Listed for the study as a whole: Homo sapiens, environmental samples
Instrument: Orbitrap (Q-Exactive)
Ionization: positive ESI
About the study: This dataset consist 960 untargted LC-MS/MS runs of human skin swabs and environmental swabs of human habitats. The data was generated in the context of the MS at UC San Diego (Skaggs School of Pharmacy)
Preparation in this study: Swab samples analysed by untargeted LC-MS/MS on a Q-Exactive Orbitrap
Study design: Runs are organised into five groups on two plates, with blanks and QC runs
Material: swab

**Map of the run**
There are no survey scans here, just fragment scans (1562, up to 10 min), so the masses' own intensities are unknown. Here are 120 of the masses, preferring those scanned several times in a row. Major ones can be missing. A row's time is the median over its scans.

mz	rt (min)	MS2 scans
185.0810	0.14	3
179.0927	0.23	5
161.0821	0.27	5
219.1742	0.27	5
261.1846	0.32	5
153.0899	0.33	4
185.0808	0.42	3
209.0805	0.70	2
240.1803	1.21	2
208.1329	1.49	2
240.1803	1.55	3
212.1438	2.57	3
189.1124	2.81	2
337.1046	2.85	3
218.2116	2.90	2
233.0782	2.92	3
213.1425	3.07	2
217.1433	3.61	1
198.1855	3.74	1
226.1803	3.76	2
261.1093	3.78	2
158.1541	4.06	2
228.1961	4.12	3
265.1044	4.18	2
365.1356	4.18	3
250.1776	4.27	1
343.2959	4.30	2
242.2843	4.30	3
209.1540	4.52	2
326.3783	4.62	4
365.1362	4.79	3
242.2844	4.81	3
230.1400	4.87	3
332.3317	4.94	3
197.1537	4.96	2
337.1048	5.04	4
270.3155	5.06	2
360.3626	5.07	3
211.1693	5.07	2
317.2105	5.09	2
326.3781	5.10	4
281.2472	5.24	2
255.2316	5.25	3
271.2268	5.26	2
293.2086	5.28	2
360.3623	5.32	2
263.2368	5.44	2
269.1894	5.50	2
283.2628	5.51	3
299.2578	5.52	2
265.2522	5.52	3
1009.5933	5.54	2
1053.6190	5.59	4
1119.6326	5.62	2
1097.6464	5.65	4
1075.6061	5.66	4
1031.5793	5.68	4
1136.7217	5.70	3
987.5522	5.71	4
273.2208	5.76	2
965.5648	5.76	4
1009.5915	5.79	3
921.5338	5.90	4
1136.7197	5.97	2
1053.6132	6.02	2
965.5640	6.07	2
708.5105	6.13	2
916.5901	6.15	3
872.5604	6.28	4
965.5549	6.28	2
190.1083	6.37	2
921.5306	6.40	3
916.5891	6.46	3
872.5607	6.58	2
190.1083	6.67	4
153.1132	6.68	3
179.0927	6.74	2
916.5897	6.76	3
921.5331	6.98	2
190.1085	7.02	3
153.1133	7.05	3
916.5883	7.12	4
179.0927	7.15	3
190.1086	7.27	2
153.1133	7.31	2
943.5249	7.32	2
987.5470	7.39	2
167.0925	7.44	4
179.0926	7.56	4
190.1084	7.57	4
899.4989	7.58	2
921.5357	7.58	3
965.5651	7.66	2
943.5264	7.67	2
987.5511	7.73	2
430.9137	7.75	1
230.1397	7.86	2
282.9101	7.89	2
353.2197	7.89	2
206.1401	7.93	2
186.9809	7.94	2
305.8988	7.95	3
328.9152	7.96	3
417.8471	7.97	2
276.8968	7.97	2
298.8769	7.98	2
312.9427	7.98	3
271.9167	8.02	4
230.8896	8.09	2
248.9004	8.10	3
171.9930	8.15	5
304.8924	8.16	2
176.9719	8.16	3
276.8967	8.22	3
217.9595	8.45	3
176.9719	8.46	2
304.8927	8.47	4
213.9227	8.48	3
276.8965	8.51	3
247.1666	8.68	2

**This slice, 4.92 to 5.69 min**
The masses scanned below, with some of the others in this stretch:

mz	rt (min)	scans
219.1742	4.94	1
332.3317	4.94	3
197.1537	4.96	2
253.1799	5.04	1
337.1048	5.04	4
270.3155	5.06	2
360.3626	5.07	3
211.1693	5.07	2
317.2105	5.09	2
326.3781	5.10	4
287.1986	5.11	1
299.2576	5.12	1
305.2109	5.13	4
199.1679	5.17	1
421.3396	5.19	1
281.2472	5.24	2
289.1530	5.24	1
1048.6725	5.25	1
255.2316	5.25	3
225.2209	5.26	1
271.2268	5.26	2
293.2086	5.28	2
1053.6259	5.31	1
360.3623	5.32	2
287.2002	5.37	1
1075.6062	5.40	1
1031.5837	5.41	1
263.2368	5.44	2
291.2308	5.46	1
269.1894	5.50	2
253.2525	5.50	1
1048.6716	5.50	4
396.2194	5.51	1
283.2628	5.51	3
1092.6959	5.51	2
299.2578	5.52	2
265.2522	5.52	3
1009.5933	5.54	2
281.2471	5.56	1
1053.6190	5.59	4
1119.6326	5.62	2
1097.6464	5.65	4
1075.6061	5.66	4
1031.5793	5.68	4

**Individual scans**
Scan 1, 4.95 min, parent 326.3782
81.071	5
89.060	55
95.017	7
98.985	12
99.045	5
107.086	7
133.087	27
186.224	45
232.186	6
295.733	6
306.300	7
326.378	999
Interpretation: Composition C22H48N+; not identified further.

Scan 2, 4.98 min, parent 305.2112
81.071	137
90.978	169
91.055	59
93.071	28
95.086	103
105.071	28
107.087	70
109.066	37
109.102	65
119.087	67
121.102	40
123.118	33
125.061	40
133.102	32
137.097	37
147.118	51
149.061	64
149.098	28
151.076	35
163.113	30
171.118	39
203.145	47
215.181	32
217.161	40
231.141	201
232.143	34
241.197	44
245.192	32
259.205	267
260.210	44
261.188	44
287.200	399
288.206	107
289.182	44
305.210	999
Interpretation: Fragments with one fitting formula: 171.118 C13H15+, 151.076 C9H11O2+, 137.097 C9H13O+, 133.102 C10H13+, 123.118 C9H15+, 105.071 C8H9+, 95.086 C7H11+, 93.071 C7H9+.

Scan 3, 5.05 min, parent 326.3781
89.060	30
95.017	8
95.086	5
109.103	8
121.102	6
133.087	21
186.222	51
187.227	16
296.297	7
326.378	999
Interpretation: [M]+ of C22H48N; a weak lead is Didecyl-dimethylammonium, CCCCCCCCCC[N+](C)(C)CCCCCCCCCC or something close to it.

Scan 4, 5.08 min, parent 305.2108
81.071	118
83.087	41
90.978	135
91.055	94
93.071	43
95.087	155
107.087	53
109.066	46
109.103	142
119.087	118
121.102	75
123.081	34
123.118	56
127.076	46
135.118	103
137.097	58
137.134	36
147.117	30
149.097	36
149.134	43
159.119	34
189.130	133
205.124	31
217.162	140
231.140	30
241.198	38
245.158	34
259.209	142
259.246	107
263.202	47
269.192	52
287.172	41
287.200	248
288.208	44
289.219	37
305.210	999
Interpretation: Losses from the precursor: C2H2O to 263.202. Fragments with one fitting formula: 147.117 C11H15+, 137.097 C9H13O+, 121.102 C9H13+.

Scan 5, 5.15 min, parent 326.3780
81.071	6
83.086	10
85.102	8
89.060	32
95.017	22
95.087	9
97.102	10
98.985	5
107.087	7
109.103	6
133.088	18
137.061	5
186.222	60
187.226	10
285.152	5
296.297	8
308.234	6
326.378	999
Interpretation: Composition C22H48N+; not identified further.

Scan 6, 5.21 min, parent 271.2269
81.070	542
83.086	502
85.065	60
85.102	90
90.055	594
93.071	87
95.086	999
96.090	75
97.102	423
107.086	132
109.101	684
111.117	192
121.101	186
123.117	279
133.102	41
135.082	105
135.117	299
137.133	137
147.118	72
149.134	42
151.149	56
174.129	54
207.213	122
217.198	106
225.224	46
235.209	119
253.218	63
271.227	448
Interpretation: Ion C16H31O3+, likely [M+H]+ of C16H30O3; structure open. (p = 0.89).
Annotated peaks: m/z 81.070 C6H9+ | m/z 83.086 C6H11+ | m/z 85.065 C5H9O+ | m/z 85.102 C6H13+ | m/z 93.071 C7H9+ | m/z 95.086 C7H11+ | m/z 97.102 C7H13+ | m/z 107.086 C8H11+ | m/z 109.101 C8H13+ | m/z 111.117 C8H15+ | m/z 121.101 C9H13+ | m/z 123.117 C9H15+ | m/z 133.102 C10H13+ | m/z 135.117 C10H15+ | m/z 137.133 C10H17+ | m/z 147.118 C11H15+ | m/z 149.134 C11H17+ | m/z 151.149 C11H19+ | m/z 271.227 C16H31O3+ precursor

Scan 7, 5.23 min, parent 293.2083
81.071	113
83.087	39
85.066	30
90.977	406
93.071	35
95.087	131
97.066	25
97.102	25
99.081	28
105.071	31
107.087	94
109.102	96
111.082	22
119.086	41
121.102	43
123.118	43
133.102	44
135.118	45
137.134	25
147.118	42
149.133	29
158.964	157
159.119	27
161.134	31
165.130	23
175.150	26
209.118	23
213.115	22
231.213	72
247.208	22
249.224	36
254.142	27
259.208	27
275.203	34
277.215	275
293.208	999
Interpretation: Comes out with scan 6, and together they fit one molecule, C16H30O3, as [M+H]+ there and [M+Na]+ here. That would make the ion C16H30NaO3+.

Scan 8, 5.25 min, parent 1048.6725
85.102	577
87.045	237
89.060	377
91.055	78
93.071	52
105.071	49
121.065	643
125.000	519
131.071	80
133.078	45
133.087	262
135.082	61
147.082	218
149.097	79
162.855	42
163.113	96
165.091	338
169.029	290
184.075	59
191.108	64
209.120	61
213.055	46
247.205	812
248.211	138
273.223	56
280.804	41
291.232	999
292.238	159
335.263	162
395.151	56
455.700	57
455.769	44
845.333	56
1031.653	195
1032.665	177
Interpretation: Best ion formula, uncertain: C54H99NO16P+. (p = 0.83).
Annotated peaks: m/z 85.102 C6H13+ | m/z 91.055 C7H7+ | m/z 93.071 C7H9+ | m/z 121.065 C8H9O+ | m/z 125.000 C2H6O4P+ | m/z 131.071 C6H11O3+ | m/z 135.082 C9H11O+ | m/z 149.097 C10H13O+ | m/z 163.113 C11H15O+ | m/z 165.091 C10H13O2+ | m/z 184.075 C12H10NO+ | m/z 213.055 C13H9O3+ | m/z 247.205 C17H27O+ | m/z 291.232 C19H31O2+ | m/z 395.151 C23H23O6+

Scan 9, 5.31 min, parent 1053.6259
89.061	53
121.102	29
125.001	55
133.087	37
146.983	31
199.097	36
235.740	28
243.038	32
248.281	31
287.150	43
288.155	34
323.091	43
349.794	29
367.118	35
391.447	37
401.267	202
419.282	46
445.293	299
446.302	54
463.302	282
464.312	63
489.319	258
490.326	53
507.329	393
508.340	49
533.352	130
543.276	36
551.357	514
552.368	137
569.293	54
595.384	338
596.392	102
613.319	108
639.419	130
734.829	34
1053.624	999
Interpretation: Ion C54H95NaO16P+, likely [M+Na]+ of C54H95O16P; structure open. This ion alone may not settle the call. (p = 0.77).
Annotated peaks: m/z 121.102 C9H13+ | m/z 146.983 C2H5NaO4P+ | m/z 199.097 C10H15O4+ | m/z 287.150 C14H23O6+ | m/z 323.091 C19H15O5+ | m/z 367.118 C21H19O6+ | m/z 446.302 C25H43NaO5+• | m/z 463.302 C34H39O+ | m/z 490.326 C36H42O+• | m/z 1053.624 C54H95NaO16P+ precursor

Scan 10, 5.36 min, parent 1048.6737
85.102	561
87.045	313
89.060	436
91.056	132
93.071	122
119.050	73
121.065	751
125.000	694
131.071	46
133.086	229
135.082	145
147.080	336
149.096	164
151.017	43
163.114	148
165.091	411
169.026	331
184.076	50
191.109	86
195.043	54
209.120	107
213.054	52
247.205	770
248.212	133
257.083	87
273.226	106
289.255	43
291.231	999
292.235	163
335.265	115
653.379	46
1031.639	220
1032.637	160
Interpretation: Ion C54H99NO16P+, likely [M+NH4]+ of C54H95O16P; structure open. (p = 0.83).
Chance of each structure for C54H95O16P [M+NH4]+: CCCCCCCCCc1ccc(OCCOCCOCCOCCOCCOCCOP(=O)(O)OCCOCCOCCOCCOCCOCCOc2ccc(CCCCCCCCC)cc2)cc1 (in silico): 0.11 | CCCCCCCCCc1ccccc1OCCOCCOCCOCCOCCOCCOP(=O)(O)OCCOCCOCCOCCOCCOCCOc1ccccc1CCCCCCCCC: 0.08 | CCC(C)CCC(CC)c1ccc(OCCOCCOCCOCCOCCOCCOP(=O)(O)OCCOCCOCCOCCOCCOCCOc2ccc(C(CC)CCC(C)CC)cc2)cc1: 0.06 | something else: 0.75
Annotated peaks: m/z 85.102 C6H13+ | m/z 119.050 C8H7O+ | m/z 121.065 C8H9O+ | m/z 125.000 C2H6O4P+ | m/z 131.071 C6H11O3+ | m/z 147.080 C10H11O+ | m/z 149.096 C10H13O+ | m/z 165.091 C10H13O2+ | m/z 169.026 C4H10O5P+ | m/z 184.076 C12H10NO+ | m/z 195.043 C6H12O5P+ | m/z 209.120 C15H15N+• | m/z 247.205 C17H27O+ | m/z 257.083 C15H13O4+ | m/z 1032.637 C53H95NO16P+

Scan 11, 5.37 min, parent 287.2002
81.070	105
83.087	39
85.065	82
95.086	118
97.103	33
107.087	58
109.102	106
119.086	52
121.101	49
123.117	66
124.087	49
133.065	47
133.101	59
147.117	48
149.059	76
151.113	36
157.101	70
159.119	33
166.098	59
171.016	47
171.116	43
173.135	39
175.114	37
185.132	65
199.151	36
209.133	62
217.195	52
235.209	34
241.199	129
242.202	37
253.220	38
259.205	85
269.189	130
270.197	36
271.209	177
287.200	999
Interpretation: Best ion formula, uncertain: C19H27O2+. May be an in-source fragment.

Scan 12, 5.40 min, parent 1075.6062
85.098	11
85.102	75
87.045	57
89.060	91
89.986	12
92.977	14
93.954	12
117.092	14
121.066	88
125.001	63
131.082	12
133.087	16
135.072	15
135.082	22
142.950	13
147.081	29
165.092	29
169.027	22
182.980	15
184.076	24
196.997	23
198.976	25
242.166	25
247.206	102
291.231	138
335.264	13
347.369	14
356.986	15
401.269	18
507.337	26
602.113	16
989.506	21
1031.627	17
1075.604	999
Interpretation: Fragments with one fitting formula: 165.092 C10H13O2+, 131.082 C5H11N2O2+, 89.060 C4H9O2+.

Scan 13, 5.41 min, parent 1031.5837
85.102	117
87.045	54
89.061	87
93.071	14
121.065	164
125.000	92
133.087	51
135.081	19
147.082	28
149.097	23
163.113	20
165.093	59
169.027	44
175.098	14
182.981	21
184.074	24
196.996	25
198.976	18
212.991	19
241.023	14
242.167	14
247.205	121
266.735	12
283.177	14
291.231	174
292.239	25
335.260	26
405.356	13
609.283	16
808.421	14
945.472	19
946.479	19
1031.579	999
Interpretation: Fragments with one fitting formula: 135.081 C9H11O+, 121.065 C8H9O+, 85.102 C6H13+.

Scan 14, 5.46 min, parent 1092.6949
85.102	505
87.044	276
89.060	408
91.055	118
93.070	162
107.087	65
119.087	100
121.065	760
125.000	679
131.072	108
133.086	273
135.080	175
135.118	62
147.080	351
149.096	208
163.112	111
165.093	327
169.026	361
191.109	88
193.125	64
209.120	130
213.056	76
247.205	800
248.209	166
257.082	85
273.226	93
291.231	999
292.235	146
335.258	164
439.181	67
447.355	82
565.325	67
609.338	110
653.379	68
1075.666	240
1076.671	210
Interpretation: Fragments with one fitting formula: 163.112 C11H15O+, 135.080 C9H11O+, 121.065 C8H9O+, 93.070 C7H9+, 91.055 C7H7+, 89.060 C4H9O2+, 87.044 C4H7O2+, 85.102 C6H13+.

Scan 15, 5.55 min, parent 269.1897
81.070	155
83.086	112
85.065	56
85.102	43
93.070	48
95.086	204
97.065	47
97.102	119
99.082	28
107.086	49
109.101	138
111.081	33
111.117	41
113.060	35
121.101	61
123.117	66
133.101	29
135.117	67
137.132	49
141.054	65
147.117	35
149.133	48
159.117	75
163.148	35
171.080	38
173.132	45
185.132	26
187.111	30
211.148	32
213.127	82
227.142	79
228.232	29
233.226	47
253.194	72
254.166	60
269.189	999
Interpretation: Best ion formula, uncertain: C19H25O+. (p = 0.77).
Annotated peaks: m/z 81.070 C6H9+ | m/z 83.086 C6H11+ | m/z 85.065 C5H9O+ | m/z 85.102 C6H13+ | m/z 93.070 C7H9+ | m/z 95.086 C7H11+ | m/z 97.065 C6H9O+ | m/z 97.102 C7H13+ | m/z 99.082 C6H11O+ | m/z 107.086 C8H11+ | m/z 109.101 C8H13+ | m/z 111.081 C7H11O+ | m/z 111.117 C8H15+ | m/z 121.101 C9H13+ | m/z 123.117 C9H15+ | m/z 133.101 C10H13+ | m/z 135.117 C10H15+ | m/z 137.132 C10H17+ | m/z 147.117 C11H15+ | m/z 149.133 C11H17+ | m/z 159.117 C12H15+ | m/z 163.148 C12H19+ | m/z 171.080 C12H11O+ | m/z 173.132 C13H17+ | m/z 185.132 C14H17+ | m/z 187.111 C13H15O+ | m/z 211.148 C16H19+ | m/z 213.127 C15H17O+ | m/z 269.189 C19H25O+ precursor

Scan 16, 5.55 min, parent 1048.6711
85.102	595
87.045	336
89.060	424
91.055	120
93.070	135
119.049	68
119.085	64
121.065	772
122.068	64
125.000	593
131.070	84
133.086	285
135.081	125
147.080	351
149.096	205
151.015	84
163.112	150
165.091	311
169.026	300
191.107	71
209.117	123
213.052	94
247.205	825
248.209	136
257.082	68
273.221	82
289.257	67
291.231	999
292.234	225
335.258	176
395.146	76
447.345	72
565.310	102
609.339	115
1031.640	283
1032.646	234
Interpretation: Ion C54H99NO16P+, likely [M+NH4]+ of C54H95O16P; structure open. (p = 0.83).
Chance of each structure for C54H95O16P [M+NH4]+: CCCCCCCCCc1ccc(OCCOCCOCCOCCOCCOCCOP(=O)(O)OCCOCCOCCOCCOCCOCCOc2ccc(CCCCCCCCC)cc2)cc1 (in silico): 0.11 | CCCCCCCCCc1ccccc1OCCOCCOCCOCCOCCOCCOP(=O)(O)OCCOCCOCCOCCOCCOCCOc1ccccc1CCCCCCCCC: 0.08 | CCC(C)CCC(CC)c1ccc(OCCOCCOCCOCCOCCOCCOP(=O)(O)OCCOCCOCCOCCOCCOCCOc2ccc(C(CC)CCC(C)CC)cc2)cc1: 0.06 | something else: 0.75
Annotated peaks: m/z 85.102 C6H13+ | m/z 87.045 C4H7O2+ | m/z 91.055 C7H7+ | m/z 93.070 C7H9+ | m/z 119.049 C8H7O+ | m/z 119.085 C9H11+ | m/z 121.065 C8H9O+ | m/z 125.000 C2H6O4P+ | m/z 131.070 C6H11O3+ | m/z 135.081 C9H11O+ | m/z 147.080 C10H11O+ | m/z 149.096 C10H13O+ | m/z 151.015 C4H8O4P+ | m/z 163.112 C11H15O+ | m/z 165.091 C10H13O2+ | m/z 169.026 C4H10O5P+ | m/z 191.107 C12H15O2+ | m/z 209.117 C12H17O3+ | m/z 213.052 C6H14O6P+ | m/z 247.205 C17H27O+ | m/z 257.082 C15H13O4+ | m/z 273.221 C19H29O+ | m/z 335.258 C21H35O3+ | m/z 395.146 C16H28O9P+ | m/z 609.339 C29H54O11P+

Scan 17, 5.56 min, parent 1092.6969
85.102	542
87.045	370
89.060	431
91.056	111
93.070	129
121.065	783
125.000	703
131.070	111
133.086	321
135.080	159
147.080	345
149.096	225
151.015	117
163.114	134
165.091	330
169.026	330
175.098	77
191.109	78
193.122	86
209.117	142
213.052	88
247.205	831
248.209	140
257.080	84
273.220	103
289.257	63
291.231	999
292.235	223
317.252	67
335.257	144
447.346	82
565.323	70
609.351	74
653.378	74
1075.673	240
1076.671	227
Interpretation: Losses from the precursor: NH3 to 1075.673. Fragments with one fitting formula: 135.080 C9H11O+, 121.065 C8H9O+, 93.070 C7H9+, 89.060 C4H9O2+, 87.045 C4H7O2+, 85.102 C6H13+.

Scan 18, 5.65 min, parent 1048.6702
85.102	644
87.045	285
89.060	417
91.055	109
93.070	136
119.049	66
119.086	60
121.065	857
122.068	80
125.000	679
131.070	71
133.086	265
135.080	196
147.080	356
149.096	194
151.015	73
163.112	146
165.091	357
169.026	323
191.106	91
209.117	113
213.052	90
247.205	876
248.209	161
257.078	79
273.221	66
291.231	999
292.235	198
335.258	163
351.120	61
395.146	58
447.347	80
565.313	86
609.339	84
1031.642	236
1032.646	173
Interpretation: Ion C54H99NO16P+, likely [M+NH4]+ of C54H95O16P; structure open. (p = 0.83).
Chance of each structure for C54H95O16P [M+NH4]+: CCCCCCCCCc1ccc(OCCOCCOCCOCCOCCOCCOP(=O)(O)OCCOCCOCCOCCOCCOCCOc2ccc(CCCCCCCCC)cc2)cc1 (in silico): 0.11 | CCCCCCCCCc1ccccc1OCCOCCOCCOCCOCCOCCOP(=O)(O)OCCOCCOCCOCCOCCOCCOc1ccccc1CCCCCCCCC: 0.08 | CCC(C)CCC(CC)c1ccc(OCCOCCOCCOCCOCCOCCOP(=O)(O)OCCOCCOCCOCCOCCOCCOc2ccc(C(CC)CCC(C)CC)cc2)cc1: 0.06 | something else: 0.75
Annotated peaks: m/z 85.102 C6H13+ | m/z 87.045 C4H7O2+ | m/z 91.055 C7H7+ | m/z 93.070 C7H9+ | m/z 119.049 C8H7O+ | m/z 119.086 C9H11+ | m/z 121.065 C8H9O+ | m/z 125.000 C2H6O4P+ | m/z 131.070 C6H11O3+ | m/z 135.080 C9H11O+ | m/z 147.080 C10H11O+ | m/z 149.096 C10H13O+ | m/z 151.015 C4H8O4P+ | m/z 163.112 C11H15O+ | m/z 165.091 C10H13O2+ | m/z 169.026 C4H10O5P+ | m/z 191.106 C12H15O2+ | m/z 209.117 C12H17O3+ | m/z 213.052 C6H14O6P+ | m/z 247.205 C17H27O+ | m/z 257.078 C8H18O7P+ | m/z 335.258 C21H35O3+ | m/z 351.120 C14H24O8P+ | m/z 395.146 C16H28O9P+ | m/z 447.347 C28H47O4+ | m/z 1031.642 C54H96O16P+

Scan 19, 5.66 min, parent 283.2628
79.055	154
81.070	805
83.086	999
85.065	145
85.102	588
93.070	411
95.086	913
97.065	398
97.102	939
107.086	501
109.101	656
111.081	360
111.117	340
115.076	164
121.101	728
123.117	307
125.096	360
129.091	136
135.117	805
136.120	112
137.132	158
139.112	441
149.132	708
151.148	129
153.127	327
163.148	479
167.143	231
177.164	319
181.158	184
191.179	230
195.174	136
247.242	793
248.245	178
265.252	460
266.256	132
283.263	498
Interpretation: Ion C18H35O2+, likely [M+H]+ of C18H34O2; structure open. (p = 0.87). Likely class: Fatty Acyls.
Annotated peaks: m/z 79.055 C6H7+ | m/z 81.070 C6H9+ | m/z 83.086 C6H11+ | m/z 85.065 C5H9O+ | m/z 85.102 C6H13+ | m/z 93.070 C7H9+ | m/z 95.086 C7H11+ | m/z 97.065 C6H9O+ | m/z 97.102 C7H13+ | m/z 107.086 C8H11+ | m/z 109.101 C8H13+ | m/z 111.081 C7H11O+ | m/z 111.117 C8H15+ | m/z 115.076 C6H11O2+ | m/z 121.101 C9H13+ | m/z 123.117 C9H15+ | m/z 125.096 C8H13O+ | m/z 129.091 C7H13O2+ | m/z 135.117 C10H15+ | m/z 137.132 C10H17+ | m/z 139.112 C9H15O+ | m/z 149.132 C11H17+ | m/z 151.148 C11H19+ | m/z 153.127 C10H17O+ | m/z 167.143 C11H19O+ | m/z 181.158 C12H21O+ | m/z 195.174 C13H23O+ | m/z 247.242 C18H31+ | m/z 283.263 C18H35O2+ precursor

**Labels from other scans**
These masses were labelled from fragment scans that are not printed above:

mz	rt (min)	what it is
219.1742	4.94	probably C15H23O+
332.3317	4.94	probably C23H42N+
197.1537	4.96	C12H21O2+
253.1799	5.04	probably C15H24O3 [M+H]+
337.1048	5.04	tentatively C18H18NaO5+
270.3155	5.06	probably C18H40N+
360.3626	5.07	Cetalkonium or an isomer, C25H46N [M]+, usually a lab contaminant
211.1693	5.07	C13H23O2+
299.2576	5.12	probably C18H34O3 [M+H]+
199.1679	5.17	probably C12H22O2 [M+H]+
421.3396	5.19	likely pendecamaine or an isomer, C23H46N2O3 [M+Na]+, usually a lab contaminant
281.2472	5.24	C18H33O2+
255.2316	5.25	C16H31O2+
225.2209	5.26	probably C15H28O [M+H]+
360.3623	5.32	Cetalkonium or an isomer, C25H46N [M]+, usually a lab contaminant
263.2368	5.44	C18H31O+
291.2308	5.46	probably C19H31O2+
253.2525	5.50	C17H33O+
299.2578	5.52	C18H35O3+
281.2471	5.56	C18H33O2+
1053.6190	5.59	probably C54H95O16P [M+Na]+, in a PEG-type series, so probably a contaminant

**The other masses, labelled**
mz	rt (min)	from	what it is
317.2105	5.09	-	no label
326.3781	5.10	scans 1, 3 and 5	tentatively Didecyl-dimethylammonium or an isomer, C22H48N [M]+, usually a lab contaminant
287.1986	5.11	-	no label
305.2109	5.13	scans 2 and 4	no label
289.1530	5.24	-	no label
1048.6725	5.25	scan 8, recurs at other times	tentatively C54H99NO16P+ (perhaps background, or a peak's tail)
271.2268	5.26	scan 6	probably C16H30O3 [M+H]+
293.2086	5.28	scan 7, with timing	probably [M+Na]+ of the molecule that gives 271.2268 (C16H30O3)
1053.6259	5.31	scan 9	probably C54H95O16P [M+Na]+
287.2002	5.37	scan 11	tentatively C19H27O2+
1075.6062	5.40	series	likely an ethoxylated polymer, one of a series 44.026 Da apart in neutral mass
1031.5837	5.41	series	likely an ethoxylated polymer, one of a series 44.026 Da apart in neutral mass
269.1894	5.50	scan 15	tentatively C19H25O+
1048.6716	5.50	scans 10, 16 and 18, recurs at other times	probably C54H95O16P [M+NH4]+ (perhaps background, or a peak's tail)
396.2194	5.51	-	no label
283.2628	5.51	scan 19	probably C18H34O2 [M+H]+
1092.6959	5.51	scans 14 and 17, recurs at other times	no label (perhaps background, or a peak's tail)
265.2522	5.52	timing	probably [M+H-H2O]+ of the molecule that gives 283.2628 (C18H34O2)
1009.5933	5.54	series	likely an ethoxylated polymer, one of a series 44.026 Da apart in neutral mass
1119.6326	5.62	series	likely an ethoxylated polymer, one of a series 44.026 Da apart in neutral mass
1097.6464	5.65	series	likely an ethoxylated polymer, one of a series 44.026 Da apart in neutral mass
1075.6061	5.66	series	likely an ethoxylated polymer, one of a series 44.026 Da apart in neutral mass
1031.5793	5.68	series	likely an ethoxylated polymer, one of a series 44.026 Da apart in neutral mass

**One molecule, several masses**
- At 5.26 min, 2 masses probably come from one molecule, C16H30O3: 271.2268 [M+H]+ and 293.2086 [M+Na]+.
- At 5.51 min, 2 masses probably come from one molecule, C18H34O2: 283.2628 [M+H]+ and 265.2522 [M+H-H2O]+.